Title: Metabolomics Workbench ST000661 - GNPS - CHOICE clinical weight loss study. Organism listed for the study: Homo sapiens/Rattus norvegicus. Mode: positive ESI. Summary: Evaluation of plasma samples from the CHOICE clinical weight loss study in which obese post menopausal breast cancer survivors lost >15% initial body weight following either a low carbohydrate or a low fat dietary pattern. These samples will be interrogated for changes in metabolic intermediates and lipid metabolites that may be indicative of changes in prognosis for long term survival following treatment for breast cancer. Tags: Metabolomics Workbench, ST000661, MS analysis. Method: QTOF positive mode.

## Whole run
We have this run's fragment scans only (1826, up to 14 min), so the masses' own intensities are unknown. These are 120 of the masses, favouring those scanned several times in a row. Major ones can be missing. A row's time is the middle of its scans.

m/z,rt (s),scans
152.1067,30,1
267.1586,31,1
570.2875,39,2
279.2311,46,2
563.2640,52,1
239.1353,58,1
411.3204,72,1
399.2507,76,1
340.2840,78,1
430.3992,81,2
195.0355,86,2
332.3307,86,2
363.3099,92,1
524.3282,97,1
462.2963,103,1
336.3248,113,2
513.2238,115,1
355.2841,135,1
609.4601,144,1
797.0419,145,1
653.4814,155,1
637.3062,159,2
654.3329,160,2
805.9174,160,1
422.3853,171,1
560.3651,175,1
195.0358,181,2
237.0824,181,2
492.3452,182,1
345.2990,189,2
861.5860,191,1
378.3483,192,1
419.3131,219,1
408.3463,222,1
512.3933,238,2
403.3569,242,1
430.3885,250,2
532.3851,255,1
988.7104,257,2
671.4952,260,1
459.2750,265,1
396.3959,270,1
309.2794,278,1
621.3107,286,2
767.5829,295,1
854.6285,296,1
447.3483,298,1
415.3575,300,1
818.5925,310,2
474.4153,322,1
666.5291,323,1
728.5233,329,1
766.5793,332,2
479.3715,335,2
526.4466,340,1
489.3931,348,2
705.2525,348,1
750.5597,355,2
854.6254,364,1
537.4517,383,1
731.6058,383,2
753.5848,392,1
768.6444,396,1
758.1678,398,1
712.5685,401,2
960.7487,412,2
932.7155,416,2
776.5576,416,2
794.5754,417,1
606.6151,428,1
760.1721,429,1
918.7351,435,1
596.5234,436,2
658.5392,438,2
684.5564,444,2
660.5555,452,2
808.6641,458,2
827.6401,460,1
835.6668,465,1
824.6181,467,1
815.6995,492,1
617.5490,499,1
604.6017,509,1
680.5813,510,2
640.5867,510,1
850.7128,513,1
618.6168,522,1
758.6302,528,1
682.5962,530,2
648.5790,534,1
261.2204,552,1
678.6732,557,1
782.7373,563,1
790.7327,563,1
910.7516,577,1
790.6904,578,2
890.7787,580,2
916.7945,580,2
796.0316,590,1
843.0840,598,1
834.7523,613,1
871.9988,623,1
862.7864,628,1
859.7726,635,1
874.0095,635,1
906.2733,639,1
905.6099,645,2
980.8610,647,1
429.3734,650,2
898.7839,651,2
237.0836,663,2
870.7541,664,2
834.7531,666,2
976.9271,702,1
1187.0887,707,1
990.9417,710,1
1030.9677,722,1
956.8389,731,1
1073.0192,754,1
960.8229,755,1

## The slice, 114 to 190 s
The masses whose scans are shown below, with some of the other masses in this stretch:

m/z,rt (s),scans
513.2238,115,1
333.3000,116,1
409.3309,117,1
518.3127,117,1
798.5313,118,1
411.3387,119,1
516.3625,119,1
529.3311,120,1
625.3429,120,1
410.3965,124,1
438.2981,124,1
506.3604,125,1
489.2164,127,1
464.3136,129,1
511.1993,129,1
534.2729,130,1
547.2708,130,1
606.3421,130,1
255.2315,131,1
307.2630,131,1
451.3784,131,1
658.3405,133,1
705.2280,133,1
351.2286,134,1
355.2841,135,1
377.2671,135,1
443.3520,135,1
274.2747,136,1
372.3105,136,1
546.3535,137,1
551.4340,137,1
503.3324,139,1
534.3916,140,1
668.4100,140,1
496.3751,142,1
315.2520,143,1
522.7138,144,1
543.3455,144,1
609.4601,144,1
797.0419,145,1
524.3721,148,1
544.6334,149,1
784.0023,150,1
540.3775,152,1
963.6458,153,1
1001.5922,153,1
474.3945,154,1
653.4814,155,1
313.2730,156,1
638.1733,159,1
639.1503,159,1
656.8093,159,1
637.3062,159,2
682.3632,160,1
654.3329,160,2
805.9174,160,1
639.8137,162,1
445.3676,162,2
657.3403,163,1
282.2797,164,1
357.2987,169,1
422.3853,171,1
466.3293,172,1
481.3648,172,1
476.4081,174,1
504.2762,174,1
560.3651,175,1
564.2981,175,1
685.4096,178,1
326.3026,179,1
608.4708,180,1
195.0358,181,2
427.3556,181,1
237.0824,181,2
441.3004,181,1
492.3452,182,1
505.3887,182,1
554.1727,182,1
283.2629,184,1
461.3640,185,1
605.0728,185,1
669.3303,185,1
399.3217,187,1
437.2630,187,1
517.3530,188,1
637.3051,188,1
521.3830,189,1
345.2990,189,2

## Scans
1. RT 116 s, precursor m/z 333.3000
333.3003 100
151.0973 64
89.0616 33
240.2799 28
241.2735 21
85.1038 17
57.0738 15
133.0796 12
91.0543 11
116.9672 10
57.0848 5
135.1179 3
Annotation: Tentatively 2-[2-(2-tridecoxyethoxy)ethoxy]ethanol, CCCCCCCCCCCCCOCCOCCOCCO or a related isomer (C19H40O4, [M+H]+).

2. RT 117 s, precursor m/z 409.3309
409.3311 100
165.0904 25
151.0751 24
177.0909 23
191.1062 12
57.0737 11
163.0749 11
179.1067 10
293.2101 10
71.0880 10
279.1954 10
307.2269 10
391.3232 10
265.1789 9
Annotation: Tentative composition C25H45O4+. A better scan would help confirm this.
Annotated peaks: 151.0751 C9H11O2+ | 163.0749 C10H11O2+ | 165.0904 C10H13O2+ | 177.0909 C11H13O2+ | 179.1067 C11H15O2+ | 191.1062 C12H15O2+ | 265.1789 C16H25O3+ | 279.1954 C17H27O3+ | 293.2101 C18H29O3+ | 307.2269 C19H31O3+ | 391.3232 C25H43O3+ | 409.3311 precursor

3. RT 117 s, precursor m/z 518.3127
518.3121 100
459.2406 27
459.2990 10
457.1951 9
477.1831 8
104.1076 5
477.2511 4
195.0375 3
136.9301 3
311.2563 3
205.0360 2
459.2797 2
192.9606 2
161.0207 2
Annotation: Precursor loses C3H9N to 459.2406. Fragments with one fitting formula: 104.1076 C5H14NO+. Formula: undetermined. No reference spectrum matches.

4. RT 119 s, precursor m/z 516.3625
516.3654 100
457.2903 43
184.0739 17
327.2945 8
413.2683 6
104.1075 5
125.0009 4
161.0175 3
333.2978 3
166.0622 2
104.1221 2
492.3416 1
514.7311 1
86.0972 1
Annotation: Precursor loses C3H9N to 457.2903. Fragments with one fitting formula: 104.1075 C5H14NO+. Formula: undetermined. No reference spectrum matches.

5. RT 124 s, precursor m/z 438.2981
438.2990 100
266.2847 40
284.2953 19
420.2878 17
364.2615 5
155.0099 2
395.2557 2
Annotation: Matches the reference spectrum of LPE O-16:1: C21H44NO6P, ion [M+H]+. Double-bond position and branching are not determined.
Annotated peaks: 155.0099 C3H8O5P+ | 266.2847 C18H36N+ | 284.2953 C18H38NO+ | 364.2615 C18H39NO4P+ | 420.2878 C21H43NO5P+ | 438.2990 precursor

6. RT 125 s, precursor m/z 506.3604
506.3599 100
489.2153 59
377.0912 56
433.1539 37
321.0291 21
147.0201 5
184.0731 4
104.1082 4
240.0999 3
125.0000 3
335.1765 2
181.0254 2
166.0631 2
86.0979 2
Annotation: Tentative composition C26H53NO6P+. Some main peaks are unassigned, so the spectrum may be mixed.

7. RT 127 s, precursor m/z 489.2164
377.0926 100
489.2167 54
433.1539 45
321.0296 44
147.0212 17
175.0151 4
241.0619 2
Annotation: Tentative composition C23H39O7P2+. This ion alone may not settle the call.
Annotated peaks: 147.0212 C5H8O3P+ | 321.0296 C11H15O7P2+ | 377.0926 C15H23O7P2+ | 433.1539 C19H31O7P2+ | 489.2167 precursor

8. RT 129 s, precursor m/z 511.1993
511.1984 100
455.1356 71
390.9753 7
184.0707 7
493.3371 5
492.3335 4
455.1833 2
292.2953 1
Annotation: Tentative composition C23H38NaO7P2+. This ion alone may not settle the call.
Annotated peaks: 455.1356 C19H30NaO7P2+ | 511.1984 precursor

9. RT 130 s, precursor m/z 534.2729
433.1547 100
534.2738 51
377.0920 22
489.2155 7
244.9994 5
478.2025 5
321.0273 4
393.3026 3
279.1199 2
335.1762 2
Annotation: Tentative formulas, best first: C29H41KN3O4+ 0.55; C25H44NO9S+ 0.14. Top candidate: [M+K]+ of C29H41N3O4. If C29H41KN3O4+: assigned ions: 489.2155 C27H34KN2O4+, 433.1547 C23H26KN2O4+, 377.0920 C19H18KN2O4+, 321.0273 C15H10KN2O4+. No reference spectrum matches.

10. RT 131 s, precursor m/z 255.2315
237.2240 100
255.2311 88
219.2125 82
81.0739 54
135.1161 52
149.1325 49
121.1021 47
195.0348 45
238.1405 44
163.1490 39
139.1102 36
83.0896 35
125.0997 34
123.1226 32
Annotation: Ion formula C16H31O2+; adduct and structure open.

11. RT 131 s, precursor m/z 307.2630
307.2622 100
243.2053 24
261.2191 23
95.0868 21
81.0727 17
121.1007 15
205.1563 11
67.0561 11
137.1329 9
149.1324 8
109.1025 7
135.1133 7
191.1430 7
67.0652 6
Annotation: Ion formula C20H35O2+; adduct and structure open. A better scan would help confirm this.

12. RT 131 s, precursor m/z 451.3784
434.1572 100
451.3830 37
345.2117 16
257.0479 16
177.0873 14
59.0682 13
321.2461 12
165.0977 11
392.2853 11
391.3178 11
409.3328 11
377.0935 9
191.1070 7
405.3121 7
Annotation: Tentative composition C28H51O4+. A better scan would help confirm this. Some main peaks are unassigned, so the spectrum may be mixed.

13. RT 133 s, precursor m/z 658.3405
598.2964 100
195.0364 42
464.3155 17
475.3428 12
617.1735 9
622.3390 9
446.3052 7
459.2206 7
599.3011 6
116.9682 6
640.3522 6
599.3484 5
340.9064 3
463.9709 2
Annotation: Tentative formulas, best first: C36H52NO8S+ 0.08. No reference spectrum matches.

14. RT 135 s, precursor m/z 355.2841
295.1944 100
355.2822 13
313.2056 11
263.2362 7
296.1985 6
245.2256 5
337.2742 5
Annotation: Ion formula C21H39O4+; adduct and structure open. A better scan would help confirm this. Some main peaks are unassigned, so the spectrum may be mixed.

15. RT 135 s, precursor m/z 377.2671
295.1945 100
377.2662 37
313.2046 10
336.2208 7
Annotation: Ion formula C21H38NaO4+; adduct and structure open. This ion alone may not settle the call. Some main peaks are unassigned, so the spectrum may be mixed.

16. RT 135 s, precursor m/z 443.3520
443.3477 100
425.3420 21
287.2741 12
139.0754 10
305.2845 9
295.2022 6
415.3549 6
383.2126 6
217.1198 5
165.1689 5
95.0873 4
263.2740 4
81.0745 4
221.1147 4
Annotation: Precursor loses H2O to 425.3420. Tentative formulas, best first: C29H47O3+ 0.93. If C29H47O3+: assigned ions: 425.3420 C29H45O2+, 415.3549 C28H47O2+, 305.2845 C21H37O+, 287.2741 C21H35+, 263.2740 C19H35+, 139.0754 C8H11O2+. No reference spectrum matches.

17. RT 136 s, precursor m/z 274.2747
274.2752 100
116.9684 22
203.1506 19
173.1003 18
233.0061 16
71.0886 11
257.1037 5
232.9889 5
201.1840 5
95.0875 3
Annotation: Tentative composition C16H36NO2+. A better scan would help confirm this.

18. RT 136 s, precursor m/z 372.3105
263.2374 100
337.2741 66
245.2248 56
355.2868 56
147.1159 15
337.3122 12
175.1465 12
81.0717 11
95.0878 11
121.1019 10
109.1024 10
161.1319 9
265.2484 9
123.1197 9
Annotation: [M+NH4]+ of MG 18:2, C21H38O4.
Annotated peaks: 121.1019 C9H13+ | 147.1159 C11H15+ | 161.1319 C12H17+ | 263.2374 C18H31O+ | 337.2741 C21H37O3+ | 355.2868 C21H39O4+

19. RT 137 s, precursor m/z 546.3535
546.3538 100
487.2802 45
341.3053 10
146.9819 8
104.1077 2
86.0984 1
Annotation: Likely the lipid LPC 18:0 (C26H54NO7P, [M+Na]+).
Annotated peaks: 104.1077 C5H14NO+ | 146.9819 C2H5NaO4P+ | 341.3053 C21H41O3+ | 487.2802 C23H45NaO7P+ | 546.3538 precursor

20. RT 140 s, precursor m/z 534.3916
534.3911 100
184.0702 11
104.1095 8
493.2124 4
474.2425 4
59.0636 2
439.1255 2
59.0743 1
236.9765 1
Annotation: Tentative composition C28H57NO6P+.

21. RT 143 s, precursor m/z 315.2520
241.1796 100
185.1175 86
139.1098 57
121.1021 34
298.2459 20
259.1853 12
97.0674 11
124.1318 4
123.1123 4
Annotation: [M+H]+ of C18H34O4; best candidate, uncertain: Dibutyl sebacate, CCCCOC(=O)CCCCCCCCC(=O)OCCCC. Class: Fatty Acyls.
Possible structures for C18H34O4 [M+H]+ (probability): Dibutyl sebacate, CCCCOC(=O)CCCCCCCCC(=O)OCCCC (63%) | other (37%)
Annotated peaks: 121.1021 C9H13+ | 185.1175 C10H17O3+ | 241.1796 C14H25O3+

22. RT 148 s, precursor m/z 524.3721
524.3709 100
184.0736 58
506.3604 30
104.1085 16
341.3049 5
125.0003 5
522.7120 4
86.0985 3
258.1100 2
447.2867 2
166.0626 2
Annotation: Fragments are those of a lysophosphatidylcholine. Mass fits LPC 18:0, C26H54NO7P, as [M+H]+. The spectrum gives chain length, not branching or attachment site.
Annotated peaks: 125.0003 C2H6O4P+ | 184.0736 C5H15NO4P+ | 258.1100 C8H21NO6P+ | 341.3049 C21H41O3+ | 506.3604 C26H53NO6P+ | 524.3709 precursor

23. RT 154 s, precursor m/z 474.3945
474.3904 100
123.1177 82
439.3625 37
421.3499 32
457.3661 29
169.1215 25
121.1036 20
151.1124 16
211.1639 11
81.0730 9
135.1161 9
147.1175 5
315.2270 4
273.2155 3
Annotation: Fragments with one fitting formula: 151.1124 C10H15O+, 147.1175 C11H15+, 135.1161 C10H15+, 123.1177 C9H15+. Tentative formulas, best first: C27H56NO3S+ 0.08. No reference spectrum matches.

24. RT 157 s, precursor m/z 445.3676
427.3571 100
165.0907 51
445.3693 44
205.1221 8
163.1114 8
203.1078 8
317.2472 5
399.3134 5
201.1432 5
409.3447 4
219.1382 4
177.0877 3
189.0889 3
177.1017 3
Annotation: Ion formula C29H49O3+; adduct and structure open.
Annotated peaks: 163.1114 C11H15O+ | 165.0907 C10H13O2+ | 203.1078 C13H15O2+ | 205.1221 C13H17O2+ | 317.2472 C21H33O2+ | 409.3447 C29H45O+ | 427.3571 C29H47O2+ | 445.3693 precursor

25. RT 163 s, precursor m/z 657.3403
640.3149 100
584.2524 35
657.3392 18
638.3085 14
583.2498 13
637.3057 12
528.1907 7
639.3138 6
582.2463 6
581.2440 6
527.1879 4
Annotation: Precursor loses NH3 to 640.3149. Tentative formulas, best first: C36H48F3N4O2S+ 0.08; C38H46FN4O5+ 0.08. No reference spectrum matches.

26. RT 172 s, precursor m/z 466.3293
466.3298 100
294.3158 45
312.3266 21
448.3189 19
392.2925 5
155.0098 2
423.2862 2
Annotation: Likely formula C23H48NO6P ([M+H]+, ion C23H49NO6P+).
Annotated peaks: 155.0098 C3H8O5P+ | 294.3158 C20H40N+ | 312.3266 C20H42NO+ | 392.2925 C20H43NO4P+ | 448.3189 C23H47NO5P+ | 466.3298 precursor

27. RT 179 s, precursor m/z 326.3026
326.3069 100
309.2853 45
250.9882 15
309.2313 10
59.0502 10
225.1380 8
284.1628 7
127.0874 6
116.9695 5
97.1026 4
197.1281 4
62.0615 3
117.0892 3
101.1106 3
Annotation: Tentative composition C20H40NO2+. A better scan would help confirm this.

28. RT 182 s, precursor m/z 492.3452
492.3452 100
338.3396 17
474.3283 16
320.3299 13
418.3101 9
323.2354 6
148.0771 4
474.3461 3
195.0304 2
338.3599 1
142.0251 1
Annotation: Tentative composition C25H51NO6P+.

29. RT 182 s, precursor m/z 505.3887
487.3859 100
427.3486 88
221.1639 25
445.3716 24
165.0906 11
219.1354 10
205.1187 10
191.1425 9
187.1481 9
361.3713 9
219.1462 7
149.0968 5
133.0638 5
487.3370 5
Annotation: Tentative composition C31H53O5+. A better scan would help confirm this.

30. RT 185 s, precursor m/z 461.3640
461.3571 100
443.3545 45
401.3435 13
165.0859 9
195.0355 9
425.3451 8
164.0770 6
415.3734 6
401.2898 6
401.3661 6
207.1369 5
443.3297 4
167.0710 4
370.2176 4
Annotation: Precursor loses H2O to 443.3545, 2 H2O to 425.3451, C2H4O2 to 401.3435. Tentative formulas, best first: C26H53O4S+ 0.18. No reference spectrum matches.

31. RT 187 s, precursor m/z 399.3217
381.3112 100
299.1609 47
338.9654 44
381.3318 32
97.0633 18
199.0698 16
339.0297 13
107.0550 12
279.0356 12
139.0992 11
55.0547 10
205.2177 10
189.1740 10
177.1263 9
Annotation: Precursor loses H2O to 381.3112. Fragments with one fitting formula: 55.0547 C4H7+. Formula: undetermined. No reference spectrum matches.

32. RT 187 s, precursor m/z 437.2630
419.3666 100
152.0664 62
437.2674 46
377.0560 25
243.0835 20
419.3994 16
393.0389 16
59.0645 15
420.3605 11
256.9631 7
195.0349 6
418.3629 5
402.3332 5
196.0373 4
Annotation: Tentative composition C21H42O7P+. A better scan would help confirm this.

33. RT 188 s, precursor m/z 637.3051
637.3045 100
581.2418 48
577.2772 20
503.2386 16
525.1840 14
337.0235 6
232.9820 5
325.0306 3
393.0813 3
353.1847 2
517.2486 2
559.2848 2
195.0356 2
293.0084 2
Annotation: Tentative composition C33H51O8P2+. This ion alone may not settle the call.

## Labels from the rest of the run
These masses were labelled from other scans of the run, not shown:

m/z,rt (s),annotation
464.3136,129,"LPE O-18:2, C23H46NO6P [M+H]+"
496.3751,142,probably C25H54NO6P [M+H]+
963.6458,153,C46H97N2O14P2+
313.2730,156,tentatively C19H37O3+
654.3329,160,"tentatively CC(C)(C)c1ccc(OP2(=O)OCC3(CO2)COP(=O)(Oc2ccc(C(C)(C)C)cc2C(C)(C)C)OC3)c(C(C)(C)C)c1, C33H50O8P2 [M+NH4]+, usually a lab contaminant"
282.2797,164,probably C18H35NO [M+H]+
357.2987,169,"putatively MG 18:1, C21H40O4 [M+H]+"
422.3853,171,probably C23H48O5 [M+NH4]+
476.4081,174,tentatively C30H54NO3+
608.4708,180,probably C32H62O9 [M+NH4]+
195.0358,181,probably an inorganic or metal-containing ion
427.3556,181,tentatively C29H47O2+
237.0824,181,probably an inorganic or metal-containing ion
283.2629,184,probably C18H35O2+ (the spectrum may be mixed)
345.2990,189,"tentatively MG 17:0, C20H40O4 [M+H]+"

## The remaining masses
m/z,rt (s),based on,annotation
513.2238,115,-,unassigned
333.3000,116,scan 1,"tentatively 2-[2-(2-tridecoxyethoxy)ethoxy]ethanol or an isomer, C19H40O4 [M+H]+, usually a lab contaminant"
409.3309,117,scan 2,tentatively C25H45O4+
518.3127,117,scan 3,unassigned
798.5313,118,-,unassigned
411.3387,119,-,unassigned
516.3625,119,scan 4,unassigned
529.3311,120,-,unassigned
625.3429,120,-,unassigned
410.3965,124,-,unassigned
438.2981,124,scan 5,"putatively LPE O-16:1, C21H44NO6P [M+H]+"
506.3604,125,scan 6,tentatively C26H53NO6P+ (the spectrum may be mixed)
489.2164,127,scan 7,tentatively C23H39O7P2+
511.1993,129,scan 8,tentatively C23H38NaO7P2+
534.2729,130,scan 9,unassigned
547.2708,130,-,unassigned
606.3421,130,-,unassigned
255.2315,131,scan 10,probably C16H31O2+
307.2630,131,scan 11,probably C20H35O2+
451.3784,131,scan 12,tentatively C28H51O4+ (the spectrum may be mixed)
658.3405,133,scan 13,unassigned
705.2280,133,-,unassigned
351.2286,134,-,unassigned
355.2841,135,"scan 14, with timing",probably [M+H]+ of the molecule that gives 372.3105 (MG 18:2)
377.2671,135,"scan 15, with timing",probably [M+Na]+ of the molecule that gives 372.3105 (MG 18:2)
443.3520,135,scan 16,unassigned
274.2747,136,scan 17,tentatively C16H36NO2+
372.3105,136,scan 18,"MG 18:2, C21H38O4 [M+NH4]+"
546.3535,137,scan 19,"likely LPC 18:0, C26H54NO7P [M+Na]+"
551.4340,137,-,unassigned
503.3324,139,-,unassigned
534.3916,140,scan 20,tentatively C28H57NO6P+
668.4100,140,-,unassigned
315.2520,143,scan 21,"tentatively Dibutyl sebacate, C18H34O4 [M+H]+, usually a lab contaminant"
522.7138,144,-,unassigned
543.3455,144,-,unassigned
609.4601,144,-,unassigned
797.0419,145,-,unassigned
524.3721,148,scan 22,"LPC 18:0, C26H54NO7P [M+H]+"
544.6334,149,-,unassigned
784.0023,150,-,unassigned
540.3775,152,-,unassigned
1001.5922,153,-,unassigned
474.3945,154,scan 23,unassigned
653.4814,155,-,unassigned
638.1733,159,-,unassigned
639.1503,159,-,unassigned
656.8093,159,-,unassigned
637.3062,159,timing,"probably [M+H]+ of the molecule that gives 654.3329 (C33H50O8P2), usually a lab contaminant"
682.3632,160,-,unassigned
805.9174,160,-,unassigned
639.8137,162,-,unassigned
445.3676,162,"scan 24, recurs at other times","C29H49O3+ (perhaps background, or a peak's tail)"
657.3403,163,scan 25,unassigned
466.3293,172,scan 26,probably C23H48NO6P [M+H]+
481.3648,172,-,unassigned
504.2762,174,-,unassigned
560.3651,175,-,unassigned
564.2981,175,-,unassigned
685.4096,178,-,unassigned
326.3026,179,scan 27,tentatively C20H40NO2+
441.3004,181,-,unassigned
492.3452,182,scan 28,tentatively C25H51NO6P+
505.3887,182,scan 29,tentatively C31H53O5+
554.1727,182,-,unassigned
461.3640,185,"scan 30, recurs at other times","unassigned (perhaps background, or a peak's tail)"
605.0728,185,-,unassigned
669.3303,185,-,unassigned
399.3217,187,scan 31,unassigned
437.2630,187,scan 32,tentatively C21H42O7P+
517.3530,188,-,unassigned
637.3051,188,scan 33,tentatively C33H51O8P2+
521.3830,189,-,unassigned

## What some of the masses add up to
- At 136 s, 3 masses probably come from one molecule, MG 18:2 (C21H38O4): 372.3105 [M+NH4]+, 355.2841 [M+H]+ and 377.2671 [M+Na]+.
- At 160 s, 2 masses probably come from one molecule, tentatively CC(C)(C)c1ccc(OP2(=O)OCC3(CO2)COP(=O)(Oc2ccc(C(C)(C)C)cc2C(C)(C)C)OC3)c(C(C)(C)C)c1 (C33H50O8P2), usually a lab contaminant: 654.3329 [M+NH4]+ and 637.3062 [M+H]+.